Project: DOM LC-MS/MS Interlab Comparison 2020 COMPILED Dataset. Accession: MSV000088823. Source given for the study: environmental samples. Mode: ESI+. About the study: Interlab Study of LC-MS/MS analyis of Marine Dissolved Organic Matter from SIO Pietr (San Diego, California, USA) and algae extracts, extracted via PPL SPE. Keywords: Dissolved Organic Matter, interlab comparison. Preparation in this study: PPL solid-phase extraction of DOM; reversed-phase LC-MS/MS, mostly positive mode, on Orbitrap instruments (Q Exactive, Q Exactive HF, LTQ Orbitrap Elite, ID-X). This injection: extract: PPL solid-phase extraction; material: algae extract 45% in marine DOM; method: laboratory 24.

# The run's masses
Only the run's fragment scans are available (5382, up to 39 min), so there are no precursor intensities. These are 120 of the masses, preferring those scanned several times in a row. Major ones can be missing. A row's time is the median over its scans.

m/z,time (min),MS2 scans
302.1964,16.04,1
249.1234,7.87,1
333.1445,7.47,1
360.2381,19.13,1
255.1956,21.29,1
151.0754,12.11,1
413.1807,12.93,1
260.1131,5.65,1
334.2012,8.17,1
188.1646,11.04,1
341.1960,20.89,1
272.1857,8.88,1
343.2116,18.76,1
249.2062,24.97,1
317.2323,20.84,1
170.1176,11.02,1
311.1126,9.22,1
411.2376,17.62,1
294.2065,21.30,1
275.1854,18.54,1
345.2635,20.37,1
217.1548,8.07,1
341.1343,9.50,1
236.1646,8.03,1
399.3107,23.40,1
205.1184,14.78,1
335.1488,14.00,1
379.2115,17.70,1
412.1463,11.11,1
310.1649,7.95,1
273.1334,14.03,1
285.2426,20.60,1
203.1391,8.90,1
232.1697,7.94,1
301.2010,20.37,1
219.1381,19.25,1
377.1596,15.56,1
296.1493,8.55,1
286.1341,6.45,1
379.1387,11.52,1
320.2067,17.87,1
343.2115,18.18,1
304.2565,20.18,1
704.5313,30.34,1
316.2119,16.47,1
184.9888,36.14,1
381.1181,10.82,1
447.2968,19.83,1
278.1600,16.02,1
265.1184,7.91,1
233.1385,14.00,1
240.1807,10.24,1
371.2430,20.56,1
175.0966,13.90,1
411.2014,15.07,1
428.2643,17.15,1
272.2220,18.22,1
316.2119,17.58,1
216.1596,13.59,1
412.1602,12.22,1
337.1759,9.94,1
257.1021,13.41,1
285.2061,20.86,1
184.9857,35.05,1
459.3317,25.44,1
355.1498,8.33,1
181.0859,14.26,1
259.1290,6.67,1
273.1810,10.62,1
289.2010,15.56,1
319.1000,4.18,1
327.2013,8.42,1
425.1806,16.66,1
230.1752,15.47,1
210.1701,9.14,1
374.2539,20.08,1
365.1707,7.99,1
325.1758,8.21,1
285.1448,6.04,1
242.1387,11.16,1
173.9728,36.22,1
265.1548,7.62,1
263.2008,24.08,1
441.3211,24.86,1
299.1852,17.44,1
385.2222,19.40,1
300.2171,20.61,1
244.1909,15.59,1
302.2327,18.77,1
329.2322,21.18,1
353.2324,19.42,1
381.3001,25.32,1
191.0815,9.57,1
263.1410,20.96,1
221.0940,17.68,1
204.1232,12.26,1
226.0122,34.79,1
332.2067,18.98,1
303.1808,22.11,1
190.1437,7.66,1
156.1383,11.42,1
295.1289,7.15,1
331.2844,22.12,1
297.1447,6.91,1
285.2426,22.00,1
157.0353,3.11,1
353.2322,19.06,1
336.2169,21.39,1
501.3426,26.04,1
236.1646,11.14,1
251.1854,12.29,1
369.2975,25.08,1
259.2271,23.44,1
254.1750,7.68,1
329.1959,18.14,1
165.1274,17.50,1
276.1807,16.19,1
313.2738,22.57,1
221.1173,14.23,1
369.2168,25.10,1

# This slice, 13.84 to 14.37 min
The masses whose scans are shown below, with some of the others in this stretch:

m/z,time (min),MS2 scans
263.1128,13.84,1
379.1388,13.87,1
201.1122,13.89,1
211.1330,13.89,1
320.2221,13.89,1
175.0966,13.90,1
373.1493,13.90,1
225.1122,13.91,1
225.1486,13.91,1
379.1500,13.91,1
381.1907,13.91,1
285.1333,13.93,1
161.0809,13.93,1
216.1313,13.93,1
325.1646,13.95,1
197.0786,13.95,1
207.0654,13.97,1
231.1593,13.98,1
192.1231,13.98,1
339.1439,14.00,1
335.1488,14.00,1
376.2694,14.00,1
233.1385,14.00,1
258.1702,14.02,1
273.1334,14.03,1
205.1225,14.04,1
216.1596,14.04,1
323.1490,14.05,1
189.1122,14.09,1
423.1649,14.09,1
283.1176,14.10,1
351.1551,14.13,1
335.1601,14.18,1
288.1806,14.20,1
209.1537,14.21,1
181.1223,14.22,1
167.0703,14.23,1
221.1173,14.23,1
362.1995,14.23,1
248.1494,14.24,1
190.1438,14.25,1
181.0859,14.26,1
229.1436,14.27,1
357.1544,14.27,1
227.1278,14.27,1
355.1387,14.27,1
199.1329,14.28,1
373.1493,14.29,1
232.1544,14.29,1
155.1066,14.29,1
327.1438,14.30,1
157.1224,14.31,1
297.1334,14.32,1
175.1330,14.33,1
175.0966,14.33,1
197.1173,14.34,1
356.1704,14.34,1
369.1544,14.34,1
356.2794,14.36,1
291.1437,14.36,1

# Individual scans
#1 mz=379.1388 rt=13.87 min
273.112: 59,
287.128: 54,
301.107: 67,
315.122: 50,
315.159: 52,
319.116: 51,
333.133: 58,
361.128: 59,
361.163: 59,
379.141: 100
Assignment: C19H23O8+; most likely C19H22O8 as [M+H]+. No structure assigned.
Fragment ions:
- m/z 273.112 C16H17O4+
- m/z 287.128 C17H19O4+
- m/z 301.107 C17H17O5+
- m/z 315.122 C18H19O5+
- m/z 333.133 C18H21O6+
- m/z 361.128 C19H21O7+
- m/z 379.141 C19H23O8+ precursor

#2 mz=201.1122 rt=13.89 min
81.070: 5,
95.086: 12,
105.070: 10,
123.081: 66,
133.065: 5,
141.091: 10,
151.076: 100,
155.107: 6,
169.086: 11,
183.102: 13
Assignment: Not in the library, but it fragments like Cantharidin (CC12C(=O)OC(=O)C1(C)C1CCC2O1) offset by +4.0313 = +H4. So [M+H]+ of C10H16O4. The scaffold is a hypothesis.
Fragment ions:
- m/z 81.070 C6H9+
- m/z 95.086 C7H11+
- m/z 105.070 C8H9+
- m/z 123.081 C8H11O+
- m/z 133.065 C9H9O+
- m/z 141.091 C8H13O2+
- m/z 151.076 C9H11O2+
- m/z 155.107 C9H15O2+
- m/z 169.086 C9H13O3+
- m/z 183.102 C10H15O3+

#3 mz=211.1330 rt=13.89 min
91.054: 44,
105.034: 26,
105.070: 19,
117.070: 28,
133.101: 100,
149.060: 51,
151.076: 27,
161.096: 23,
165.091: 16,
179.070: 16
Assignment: Composition C12H19O3+; not identified further.
Fragment ions:
- m/z 91.054 C7H7+
- m/z 105.034 C7H5O+
- m/z 105.070 C8H9+
- m/z 117.070 C9H9+
- m/z 133.101 C10H13+
- m/z 149.060 C9H9O2+
- m/z 151.076 C9H11O2+
- m/z 161.096 C11H13O+
- m/z 165.091 C10H13O2+

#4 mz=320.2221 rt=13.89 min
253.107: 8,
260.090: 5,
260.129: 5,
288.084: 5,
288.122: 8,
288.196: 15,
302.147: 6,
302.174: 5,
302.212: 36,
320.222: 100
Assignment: C19H30NO3+; most likely C19H29NO3 as [M+H]+. No structure assigned.
Structure candidates for C19H29NO3 [M+H]+, most likely first:
- Dihydrotetrabenazine, COc1cc2c(cc1OC)C1CC(O)C(CC(C)C)CN1CC2 (9%)
- COc1cc2c(cc1CO)C1CC(O)C(CC(C)C)CN1CC2 (3%)
- none of these (88%)
Fragment ions:
- m/z 288.196 C18H26NO2+
- m/z 302.212 C19H28NO2+
- m/z 320.222 C19H30NO3+ precursor

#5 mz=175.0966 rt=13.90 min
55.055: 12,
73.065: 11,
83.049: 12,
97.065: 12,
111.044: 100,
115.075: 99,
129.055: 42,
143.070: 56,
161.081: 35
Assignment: [M+H]+ of C8H14O4, probably Dimethyl adipate, COC(=O)CCCCC(=O)OC. Class: Fatty Acyls.
Structure candidates for C8H14O4 [M+H]+, most likely first:
- Dimethyl adipate, COC(=O)CCCCC(=O)OC (76%)
- none of these (24%)
Fragment ions:
- m/z 55.055 C4H7+
- m/z 73.065 C4H9O+
- m/z 83.049 C5H7O+
- m/z 97.065 C6H9O+
- m/z 111.044 C6H7O2+
- m/z 115.075 C6H11O2+ (piece *CCCCC(=O)OC)
- m/z 129.055 C6H9O3+
- m/z 143.070 C7H11O3+
- m/z 161.081 C7H13O4+

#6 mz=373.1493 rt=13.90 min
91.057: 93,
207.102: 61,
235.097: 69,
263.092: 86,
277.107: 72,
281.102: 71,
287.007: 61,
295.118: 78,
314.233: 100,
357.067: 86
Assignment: C17H25O9+; most likely C17H24O9 as [M+H]+. No structure assigned.
Fragment ions:
- m/z 207.102 C12H15O3+
- m/z 235.097 C13H15O4+
- m/z 263.092 C14H15O5+
- m/z 277.107 C15H17O5+
- m/z 281.102 C14H17O6+
- m/z 295.118 C15H19O6+

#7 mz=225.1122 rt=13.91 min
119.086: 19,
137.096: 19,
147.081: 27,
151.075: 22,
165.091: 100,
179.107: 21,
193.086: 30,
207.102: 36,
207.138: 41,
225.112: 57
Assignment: Composition C12H17O4+; not identified further.
Fragment ions:
- m/z 119.086 C9H11+
- m/z 137.096 C9H13O+
- m/z 147.081 C10H11O+
- m/z 151.075 C9H11O2+
- m/z 165.091 C10H13O2+
- m/z 179.107 C11H15O2+
- m/z 193.086 C11H13O3+
- m/z 207.102 C12H15O3+
- m/z 225.112 C12H17O4+ precursor

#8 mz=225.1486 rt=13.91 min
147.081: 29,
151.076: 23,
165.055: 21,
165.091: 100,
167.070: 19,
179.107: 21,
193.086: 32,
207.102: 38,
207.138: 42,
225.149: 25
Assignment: C13H21O3+; most likely C13H20O3 as [M+H]+. No structure assigned.
Fragment ions:
- m/z 147.081 C10H11O+
- m/z 151.076 C9H11O2+
- m/z 165.091 C10H13O2+
- m/z 167.070 C9H11O3+
- m/z 179.107 C11H15O2+
- m/z 207.138 C13H19O2+
- m/z 225.149 C13H21O3+ precursor

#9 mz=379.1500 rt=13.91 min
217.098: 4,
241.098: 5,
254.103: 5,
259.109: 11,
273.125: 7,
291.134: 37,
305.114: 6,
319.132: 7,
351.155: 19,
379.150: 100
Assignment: Best ion formula, uncertain: C18H23N2O7+.
Fragment ions:
- m/z 217.098 C12H13N2O2+
- m/z 241.098 C14H13N2O2+
- m/z 254.103 C12H16NO5+
- m/z 259.109 C14H15N2O3+
- m/z 291.134 C15H19N2O4+
- m/z 305.114 C15H17N2O5+
- m/z 351.155 C17H23N2O6+
- m/z 379.150 C18H23N2O7+ precursor

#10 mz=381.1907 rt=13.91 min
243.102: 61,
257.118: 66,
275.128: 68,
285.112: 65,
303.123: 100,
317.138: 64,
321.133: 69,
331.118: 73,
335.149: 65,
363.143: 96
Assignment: C20H29O7+; most likely C20H28O7 as [M+H]+. No structure assigned.
Fragment ions:
- m/z 275.128 C16H19O4+
- m/z 285.112 C17H17O4+
- m/z 303.123 C17H19O5+
- m/z 317.138 C18H21O5+
- m/z 321.133 C17H21O6+
- m/z 335.149 C18H23O6+

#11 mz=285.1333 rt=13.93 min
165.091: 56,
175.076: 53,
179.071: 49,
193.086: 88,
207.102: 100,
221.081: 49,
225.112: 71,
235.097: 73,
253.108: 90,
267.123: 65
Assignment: C14H21O6+; most likely C14H20O6 as [M+H]+. No structure assigned.
Fragment ions:
- m/z 165.091 C10H13O2+
- m/z 175.076 C11H11O2+
- m/z 179.071 C10H11O3+
- m/z 193.086 C11H13O3+
- m/z 207.102 C12H15O3+
- m/z 221.081 C12H13O4+
- m/z 225.112 C12H17O4+
- m/z 235.097 C13H15O4+
- m/z 253.108 C13H17O5+
- m/z 267.123 C14H19O5+

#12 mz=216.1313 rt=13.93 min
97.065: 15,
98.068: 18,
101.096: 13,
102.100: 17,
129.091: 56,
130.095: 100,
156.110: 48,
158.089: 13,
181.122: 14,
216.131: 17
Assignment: Composition C11H19O4+; not identified further. The selected precursor is its M+1 isotope peak.

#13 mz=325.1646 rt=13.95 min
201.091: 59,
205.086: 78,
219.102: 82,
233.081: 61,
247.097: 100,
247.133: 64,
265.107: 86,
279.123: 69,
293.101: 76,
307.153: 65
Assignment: C17H25O6+; most likely C17H24O6 as [M+H]+. No structure assigned.
Fragment ions:
- m/z 205.086 C12H13O3+
- m/z 219.102 C13H15O3+
- m/z 247.097 C14H15O4+
- m/z 247.133 C15H19O3+
- m/z 265.107 C14H17O5+
- m/z 279.123 C15H19O5+

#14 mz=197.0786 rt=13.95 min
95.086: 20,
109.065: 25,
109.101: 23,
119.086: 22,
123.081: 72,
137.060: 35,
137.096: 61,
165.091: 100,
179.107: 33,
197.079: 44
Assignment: Appears at about the same time as scan 5, and together they fit one molecule, C8H14O4, as [M+H]+ there and [M+Na]+ here. So this ion is probably C8H14NaO4+.

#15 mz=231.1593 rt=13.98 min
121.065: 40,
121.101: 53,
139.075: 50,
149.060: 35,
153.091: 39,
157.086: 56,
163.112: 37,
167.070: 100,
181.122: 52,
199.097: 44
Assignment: C12H23O4+; most likely C12H22O4 as [M+H]+. No structure assigned.
Fragment ions:
- m/z 121.065 C8H9O+
- m/z 121.101 C9H13+
- m/z 153.091 C9H13O2+
- m/z 157.086 C8H13O3+
- m/z 163.112 C11H15O+
- m/z 181.122 C11H17O2+

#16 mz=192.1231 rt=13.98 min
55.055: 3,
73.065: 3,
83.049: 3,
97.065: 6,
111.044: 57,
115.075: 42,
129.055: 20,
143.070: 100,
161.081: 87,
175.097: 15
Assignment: [M+NH4]+ of C8H14O4, probably Dimethyl adipate, COC(=O)CCCCC(=O)OC.
Structure candidates for C8H14O4 [M+NH4]+, most likely first:
- Dimethyl adipate, COC(=O)CCCCC(=O)OC (78%)
- none of these (22%)
Fragment ions:
- m/z 97.065 C6H9O+
- m/z 111.044 C6H7O2+
- m/z 115.075 C6H11O2+ (piece *CCCCC(=O)OC)
- m/z 129.055 C6H9O3+
- m/z 143.070 C7H11O3+
- m/z 161.081 C7H13O4+
- m/z 175.097 C8H15O4+

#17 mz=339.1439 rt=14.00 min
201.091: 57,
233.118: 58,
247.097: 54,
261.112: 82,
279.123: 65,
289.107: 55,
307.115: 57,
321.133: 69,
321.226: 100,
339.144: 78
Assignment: C17H23O7+; most likely C17H22O7 as [M+H]+. No structure assigned.
Fragment ions:
- m/z 201.091 C13H13O2+
- m/z 233.118 C14H17O3+
- m/z 247.097 C14H15O4+
- m/z 261.112 C15H17O4+
- m/z 279.123 C15H19O5+
- m/z 289.107 C16H17O5+
- m/z 321.133 C17H21O6+
- m/z 339.144 C17H23O7+ precursor

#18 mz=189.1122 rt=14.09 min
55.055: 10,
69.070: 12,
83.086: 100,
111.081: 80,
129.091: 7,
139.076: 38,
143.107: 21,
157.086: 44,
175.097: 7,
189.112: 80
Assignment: Tentatively Suberic acid monomethyl ester, COC(=O)CCCCCCC(=O)O or a related isomer (C9H16O4, [M+H]+).
Structure candidates for C9H16O4 [M+H]+, most likely first:
- Suberic acid monomethyl ester, COC(=O)CCCCCCC(=O)O (35%)
- Azelaic acid, O=C(O)CCCCCCCC(=O)O (10%)
- none of these (55%)
Fragment ions:
- m/z 55.055 C4H7+
- m/z 69.070 C5H9+
- m/z 83.086 C6H11+
- m/z 111.081 C7H11O+
- m/z 129.091 C7H13O2+
- m/z 139.076 C8H11O2+
- m/z 143.107 C8H15O2+
- m/z 157.086 C8H13O3+
- m/z 175.097 C8H15O4+
- m/z 189.112 C9H17O4+ precursor

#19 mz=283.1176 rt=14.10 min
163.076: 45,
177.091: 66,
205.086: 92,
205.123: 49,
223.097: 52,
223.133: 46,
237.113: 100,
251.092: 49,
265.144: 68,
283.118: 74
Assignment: C14H19O6+; most likely C14H18O6 as [M+H]+. No structure assigned.
Fragment ions:
- m/z 163.076 C10H11O2+
- m/z 177.091 C11H13O2+
- m/z 205.086 C12H13O3+
- m/z 205.123 C13H17O2+
- m/z 223.097 C12H15O4+
- m/z 237.113 C13H17O4+
- m/z 251.092 C13H15O5+
- m/z 283.118 C14H19O6+ precursor

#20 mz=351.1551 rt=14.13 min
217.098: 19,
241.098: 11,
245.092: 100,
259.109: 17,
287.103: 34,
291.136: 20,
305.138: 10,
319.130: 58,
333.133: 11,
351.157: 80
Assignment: C17H23N2O6+; most likely C17H22N2O6 as [M+H]+. No structure assigned.
Fragment ions:
- m/z 217.098 C12H13N2O2+
- m/z 241.098 C14H13N2O2+
- m/z 245.092 C13H13N2O3+
- m/z 287.103 C15H15N2O4+
- m/z 319.130 C16H19N2O5+
- m/z 351.157 C17H23N2O6+ precursor

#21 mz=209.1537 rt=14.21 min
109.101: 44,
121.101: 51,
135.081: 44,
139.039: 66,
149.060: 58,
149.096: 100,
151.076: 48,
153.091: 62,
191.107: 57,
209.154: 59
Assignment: Composition C13H21O2+; not identified further.
Fragment ions:
- m/z 109.101 C8H13+
- m/z 121.101 C9H13+
- m/z 135.081 C9H11O+
- m/z 149.096 C10H13O+
- m/z 151.076 C9H11O2+
- m/z 153.091 C9H13O2+
- m/z 209.154 C13H21O2+ precursor

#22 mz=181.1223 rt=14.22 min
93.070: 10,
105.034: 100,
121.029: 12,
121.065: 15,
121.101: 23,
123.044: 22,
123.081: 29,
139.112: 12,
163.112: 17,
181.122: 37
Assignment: C11H17O2+; most likely C11H16O2 as [M+H]+. No structure assigned.
Fragment ions:
- m/z 93.070 C7H9+
- m/z 121.065 C8H9O+
- m/z 121.101 C9H13+
- m/z 123.044 C7H7O2+
- m/z 123.081 C8H11O+
- m/z 139.112 C9H15O+
- m/z 163.112 C11H15O+
- m/z 181.122 C11H17O2+ precursor

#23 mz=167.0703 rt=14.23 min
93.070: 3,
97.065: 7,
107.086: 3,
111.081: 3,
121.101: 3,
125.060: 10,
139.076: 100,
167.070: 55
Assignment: Composition C9H11O3+; not identified further. This scan alone may not settle the call.
Fragment ions:
- m/z 97.065 C6H9O+
- m/z 125.060 C7H9O2+
- m/z 139.076 C8H11O2+
- m/z 167.070 C9H11O3+ precursor

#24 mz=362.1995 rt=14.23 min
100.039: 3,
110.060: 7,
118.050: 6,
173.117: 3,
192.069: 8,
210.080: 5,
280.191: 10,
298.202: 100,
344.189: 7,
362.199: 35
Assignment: Formula candidates: C17H32NO5S+, score 0.90. The first would be C17H31NO5S as [M+H]+. If C17H32NO5S+: fragments: 344.189 C17H30NO4S+, 298.202 C16H28NO4+, 280.191 C16H26NO3+, 210.080 C7H16NO4S+, 192.069 C7H14NO3S+, 118.050 C4H8NO3+, 110.060 C6H8NO+.

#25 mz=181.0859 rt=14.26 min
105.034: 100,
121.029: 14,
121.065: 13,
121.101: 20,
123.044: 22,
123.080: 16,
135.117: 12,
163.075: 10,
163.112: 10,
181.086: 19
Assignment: Composition C10H13O3+; not identified further.
Fragment ions:
- m/z 105.034 C7H5O+
- m/z 121.029 C7H5O2+
- m/z 121.065 C8H9O+
- m/z 123.044 C7H7O2+
- m/z 123.080 C8H11O+
- m/z 163.075 C10H11O2+
- m/z 181.086 C10H13O3+ precursor

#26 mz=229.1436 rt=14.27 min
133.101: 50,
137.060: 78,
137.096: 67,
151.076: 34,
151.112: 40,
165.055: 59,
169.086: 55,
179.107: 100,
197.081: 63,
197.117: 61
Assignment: C12H21O4+; most likely C12H20O4 as [M+H]+. No structure assigned. This scan alone may not settle the call.
Fragment ions:
- m/z 133.101 C10H13+
- m/z 137.096 C9H13O+
- m/z 151.076 C9H11O2+
- m/z 151.112 C10H15O+
- m/z 169.086 C9H13O3+
- m/z 179.107 C11H15O2+
- m/z 197.117 C11H17O3+

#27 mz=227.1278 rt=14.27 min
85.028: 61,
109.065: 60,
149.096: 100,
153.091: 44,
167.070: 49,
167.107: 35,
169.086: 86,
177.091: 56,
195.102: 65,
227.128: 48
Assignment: C12H19O4+; most likely C12H18O4 as [M+H]+. No structure assigned.
Fragment ions:
- m/z 85.028 C4H5O2+
- m/z 109.065 C7H9O+
- m/z 149.096 C10H13O+
- m/z 153.091 C9H13O2+
- m/z 167.070 C9H11O3+
- m/z 167.107 C10H15O2+
- m/z 169.086 C9H13O3+
- m/z 177.091 C11H13O2+
- m/z 195.102 C11H15O3+
- m/z 227.128 C12H19O4+ precursor

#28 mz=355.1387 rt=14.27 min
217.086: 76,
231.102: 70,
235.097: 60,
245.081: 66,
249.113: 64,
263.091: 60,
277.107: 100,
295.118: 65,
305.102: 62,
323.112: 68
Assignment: C17H23O8+; most likely C17H22O8 as [M+H]+. No structure assigned.
Fragment ions:
- m/z 217.086 C13H13O3+
- m/z 231.102 C14H15O3+
- m/z 235.097 C13H15O4+
- m/z 245.081 C14H13O4+
- m/z 249.113 C14H17O4+
- m/z 263.091 C14H15O5+
- m/z 277.107 C15H17O5+
- m/z 295.118 C15H19O6+
- m/z 305.102 C16H17O6+
- m/z 323.112 C16H19O7+

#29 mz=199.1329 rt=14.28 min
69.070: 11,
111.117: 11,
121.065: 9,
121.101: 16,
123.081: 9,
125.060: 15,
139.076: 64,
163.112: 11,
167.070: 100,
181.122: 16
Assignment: C11H19O3+; most likely C11H18O3 as [M+H]+. No structure assigned.
Fragment ions:
- m/z 69.070 C5H9+
- m/z 111.117 C8H15+
- m/z 121.065 C8H9O+
- m/z 121.101 C9H13+
- m/z 123.081 C8H11O+
- m/z 125.060 C7H9O2+
- m/z 139.076 C8H11O2+
- m/z 163.112 C11H15O+
- m/z 181.122 C11H17O2+

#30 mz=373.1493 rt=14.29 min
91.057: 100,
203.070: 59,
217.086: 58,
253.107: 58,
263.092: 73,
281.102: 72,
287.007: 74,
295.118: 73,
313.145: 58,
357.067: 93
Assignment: C17H25O9+; most likely C17H24O9 as [M+H]+. No structure assigned.
Fragment ions:
- m/z 203.070 C12H11O3+
- m/z 253.107 C13H17O5+
- m/z 263.092 C14H15O5+
- m/z 281.102 C14H17O6+
- m/z 295.118 C15H19O6+

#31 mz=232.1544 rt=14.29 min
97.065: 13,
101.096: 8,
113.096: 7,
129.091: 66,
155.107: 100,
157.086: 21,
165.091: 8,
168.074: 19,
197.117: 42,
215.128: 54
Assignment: Composition C11H22NO4+; not identified further.
Fragment ions:
- m/z 97.065 C6H9O+
- m/z 101.096 C6H13O+
- m/z 113.096 C7H13O+
- m/z 129.091 C7H13O2+
- m/z 155.107 C9H15O2+
- m/z 157.086 C8H13O3+
- m/z 165.091 C10H13O2+
- m/z 197.117 C11H17O3+
- m/z 215.128 C11H19O4+

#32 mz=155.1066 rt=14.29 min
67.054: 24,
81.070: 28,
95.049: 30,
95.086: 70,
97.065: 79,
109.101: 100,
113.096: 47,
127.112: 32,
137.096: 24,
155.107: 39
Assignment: Composition C9H15O2+; not identified further.
Fragment ions:
- m/z 67.054 C5H7+
- m/z 81.070 C6H9+
- m/z 95.049 C6H7O+
- m/z 95.086 C7H11+
- m/z 97.065 C6H9O+
- m/z 109.101 C8H13+
- m/z 113.096 C7H13O+
- m/z 127.112 C8H15O+
- m/z 137.096 C9H13O+
- m/z 155.107 C9H15O2+ precursor

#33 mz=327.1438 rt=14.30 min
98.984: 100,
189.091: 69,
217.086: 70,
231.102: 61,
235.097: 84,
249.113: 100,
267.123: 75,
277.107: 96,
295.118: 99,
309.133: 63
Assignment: C16H23O7+; most likely C16H22O7 as [M+H]+. No structure assigned.
Fragment ions:
- m/z 189.091 C12H13O2+
- m/z 217.086 C13H13O3+
- m/z 231.102 C14H15O3+
- m/z 235.097 C13H15O4+
- m/z 249.113 C14H17O4+
- m/z 267.123 C14H19O5+
- m/z 277.107 C15H17O5+
- m/z 295.118 C15H19O6+
- m/z 309.133 C16H21O6+

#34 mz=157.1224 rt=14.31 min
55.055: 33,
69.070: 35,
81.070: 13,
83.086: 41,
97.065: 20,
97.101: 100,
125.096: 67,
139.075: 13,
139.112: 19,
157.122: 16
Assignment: Composition C9H17O2+; not identified further.
Fragment ions:
- m/z 55.055 C4H7+
- m/z 69.070 C5H9+
- m/z 81.070 C6H9+
- m/z 83.086 C6H11+
- m/z 97.065 C6H9O+
- m/z 97.101 C7H13+
- m/z 125.096 C8H13O+
- m/z 139.112 C9H15O+
- m/z 157.122 C9H17O2+ precursor

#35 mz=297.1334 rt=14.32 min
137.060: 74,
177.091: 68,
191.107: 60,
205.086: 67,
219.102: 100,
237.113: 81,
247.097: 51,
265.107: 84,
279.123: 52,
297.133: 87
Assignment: Composition C15H21O6+; not identified further.
Fragment ions:
- m/z 137.060 C8H9O2+
- m/z 177.091 C11H13O2+
- m/z 191.107 C12H15O2+
- m/z 205.086 C12H13O3+
- m/z 219.102 C13H15O3+
- m/z 237.113 C13H17O4+
- m/z 247.097 C14H15O4+
- m/z 265.107 C14H17O5+
- m/z 279.123 C15H19O5+
- m/z 297.133 C15H21O6+ precursor

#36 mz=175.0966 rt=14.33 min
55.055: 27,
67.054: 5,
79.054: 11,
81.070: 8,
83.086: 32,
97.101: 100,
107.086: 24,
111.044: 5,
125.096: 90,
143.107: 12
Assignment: C8H15O4+; most likely C8H14O4 as [M+H]+. No structure assigned.
Structure candidates for C8H14O4 [M+H]+, most likely first:
- Dimethyl adipate, COC(=O)CCCCC(=O)OC (14%)
- none of these (86%)
Fragment ions:
- m/z 55.055 C4H7+
- m/z 67.054 C5H7+
- m/z 79.054 C6H7+
- m/z 81.070 C6H9+
- m/z 83.086 C6H11+
- m/z 97.101 C7H13+
- m/z 111.044 C6H7O2+

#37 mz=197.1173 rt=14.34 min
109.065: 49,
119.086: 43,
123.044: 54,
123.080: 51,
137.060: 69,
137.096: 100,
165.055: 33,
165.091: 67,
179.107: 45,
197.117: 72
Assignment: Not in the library, but it fragments like Methyl jasmonate (CCC=CCC1C(=O)CCC1CC(=O)OC) offset by -28.0313 = -C2H4. That gives C11H16O3 ([M+H]+). The scaffold is a hypothesis.
Fragment ions:
- m/z 109.065 C7H9O+
- m/z 119.086 C9H11+
- m/z 123.044 C7H7O2+
- m/z 123.080 C8H11O+
- m/z 137.060 C8H9O2+
- m/z 137.096 C9H13O+
- m/z 165.091 C10H13O2+
- m/z 179.107 C11H15O2+
- m/z 197.117 C11H17O3+ precursor

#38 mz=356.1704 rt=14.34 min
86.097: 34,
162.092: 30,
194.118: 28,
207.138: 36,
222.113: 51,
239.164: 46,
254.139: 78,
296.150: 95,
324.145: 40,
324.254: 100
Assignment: C17H26NO7+; most likely C17H25NO7 as [M+H]+. No structure assigned.
Fragment ions:
- m/z 86.097 C5H12N+
- m/z 162.092 C10H12NO+
- m/z 194.118 C11H16NO2+
- m/z 207.138 C13H19O2+
- m/z 222.113 C12H16NO3+
- m/z 239.164 C14H23O3+
- m/z 254.139 C13H20NO4+
- m/z 296.150 C15H22NO5+
- m/z 324.145 C16H22NO6+

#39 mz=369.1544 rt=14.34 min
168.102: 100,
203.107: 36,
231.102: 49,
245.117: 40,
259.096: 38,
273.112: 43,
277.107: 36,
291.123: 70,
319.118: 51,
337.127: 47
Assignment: C18H25O8+; most likely C18H24O8 as [M+H]+. No structure assigned.
Fragment ions:
- m/z 203.107 C13H15O2+
- m/z 231.102 C14H15O3+
- m/z 245.117 C15H17O3+
- m/z 259.096 C15H15O4+
- m/z 273.112 C16H17O4+
- m/z 277.107 C15H17O5+
- m/z 291.123 C16H19O5+
- m/z 319.118 C17H19O6+

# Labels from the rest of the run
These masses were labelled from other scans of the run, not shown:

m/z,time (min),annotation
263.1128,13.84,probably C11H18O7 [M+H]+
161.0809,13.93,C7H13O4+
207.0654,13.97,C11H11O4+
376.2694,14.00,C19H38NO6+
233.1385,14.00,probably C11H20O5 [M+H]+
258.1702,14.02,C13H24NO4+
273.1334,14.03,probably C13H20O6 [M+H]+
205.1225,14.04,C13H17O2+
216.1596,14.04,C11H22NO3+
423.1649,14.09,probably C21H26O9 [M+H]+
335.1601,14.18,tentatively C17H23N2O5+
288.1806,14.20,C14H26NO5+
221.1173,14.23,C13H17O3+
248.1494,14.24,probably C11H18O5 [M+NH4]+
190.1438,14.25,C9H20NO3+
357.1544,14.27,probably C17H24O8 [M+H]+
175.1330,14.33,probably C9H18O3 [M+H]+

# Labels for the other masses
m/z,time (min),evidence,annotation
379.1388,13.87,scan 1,probably C19H22O8 [M+H]+
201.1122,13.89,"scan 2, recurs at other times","probably C10H16O4 [M+H]+ (perhaps background, or a peak's tail)"
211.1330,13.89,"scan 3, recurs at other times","C12H19O3+ (perhaps background, or a peak's tail)"
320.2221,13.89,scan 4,probably C19H29NO3 [M+H]+
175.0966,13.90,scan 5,"likely Dimethyl adipate, C8H14O4 [M+H]+, usually a lab contaminant"
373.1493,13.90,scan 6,probably C17H24O9 [M+H]+
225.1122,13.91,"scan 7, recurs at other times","C12H17O4+ (perhaps background, or a peak's tail)"
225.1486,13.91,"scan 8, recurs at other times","probably C13H20O3 [M+H]+ (perhaps background, or a peak's tail)"
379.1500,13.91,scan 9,tentatively C18H23N2O7+
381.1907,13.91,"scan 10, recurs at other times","probably C20H28O7 [M+H]+ (perhaps background, or a peak's tail)"
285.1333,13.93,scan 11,probably C14H20O6 [M+H]+
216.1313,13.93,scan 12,perhaps an isotope peak of C11H19O4+
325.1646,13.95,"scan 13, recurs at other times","probably C17H24O6 [M+H]+ (perhaps background, or a peak's tail)"
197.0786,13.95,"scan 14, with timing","probably [M+Na]+ of the molecule that gives 175.0966 (likely Dimethyl adipate), usually a lab contaminant"
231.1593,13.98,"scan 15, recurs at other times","probably C12H22O4 [M+H]+ (perhaps background, or a peak's tail)"
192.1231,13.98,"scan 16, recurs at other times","likely Dimethyl adipate, C8H14O4 [M+NH4]+, usually a lab contaminant (perhaps background, or a peak's tail)"
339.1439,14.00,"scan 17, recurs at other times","probably C17H22O7 [M+H]+ (perhaps background, or a peak's tail)"
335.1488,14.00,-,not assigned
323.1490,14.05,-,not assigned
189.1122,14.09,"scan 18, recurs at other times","tentatively Suberic acid monomethyl ester or an isomer, C9H16O4 [M+H]+ (perhaps background, or a peak's tail)"
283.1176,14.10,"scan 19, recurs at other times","probably C14H18O6 [M+H]+ (perhaps background, or a peak's tail)"
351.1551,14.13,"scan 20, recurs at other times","probably C17H22N2O6 [M+H]+ (perhaps background, or a peak's tail)"
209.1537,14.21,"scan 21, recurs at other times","C13H21O2+ (perhaps background, or a peak's tail)"
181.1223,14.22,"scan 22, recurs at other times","probably C11H16O2 [M+H]+ (perhaps background, or a peak's tail)"
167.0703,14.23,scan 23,probably C9H11O3+
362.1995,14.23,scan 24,not assigned
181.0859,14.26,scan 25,C10H13O3+
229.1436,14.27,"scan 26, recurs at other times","probably C12H20O4 [M+H]+ (perhaps background, or a peak's tail)"
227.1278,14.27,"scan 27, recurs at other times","probably C12H18O4 [M+H]+ (perhaps background, or a peak's tail)"
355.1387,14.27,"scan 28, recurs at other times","probably C17H22O8 [M+H]+ (perhaps background, or a peak's tail)"
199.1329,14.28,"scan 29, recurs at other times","probably C11H18O3 [M+H]+ (perhaps background, or a peak's tail)"
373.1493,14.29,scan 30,probably C17H24O9 [M+H]+
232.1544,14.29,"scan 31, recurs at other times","C11H22NO4+ (perhaps background, or a peak's tail)"
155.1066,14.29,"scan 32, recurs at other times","C9H15O2+ (perhaps background, or a peak's tail)"
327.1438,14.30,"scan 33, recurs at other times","probably C16H22O7 [M+H]+ (perhaps background, or a peak's tail)"
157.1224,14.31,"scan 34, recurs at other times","C9H17O2+ (perhaps background, or a peak's tail)"
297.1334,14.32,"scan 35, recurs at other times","C15H21O6+ (perhaps background, or a peak's tail)"
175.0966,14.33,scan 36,probably C8H14O4 [M+H]+
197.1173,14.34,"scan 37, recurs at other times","probably C11H16O3 [M+H]+ (perhaps background, or a peak's tail)"
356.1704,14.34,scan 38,probably C17H25NO7 [M+H]+
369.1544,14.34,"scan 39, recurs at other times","probably C18H24O8 [M+H]+ (perhaps background, or a peak's tail)"
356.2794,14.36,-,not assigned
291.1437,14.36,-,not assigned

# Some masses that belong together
- At 13.90 min, 2 masses probably come from one molecule, likely Dimethyl adipate (C8H14O4), usually a lab contaminant: 175.0966 [M+H]+ and 197.0786 [M+Na]+.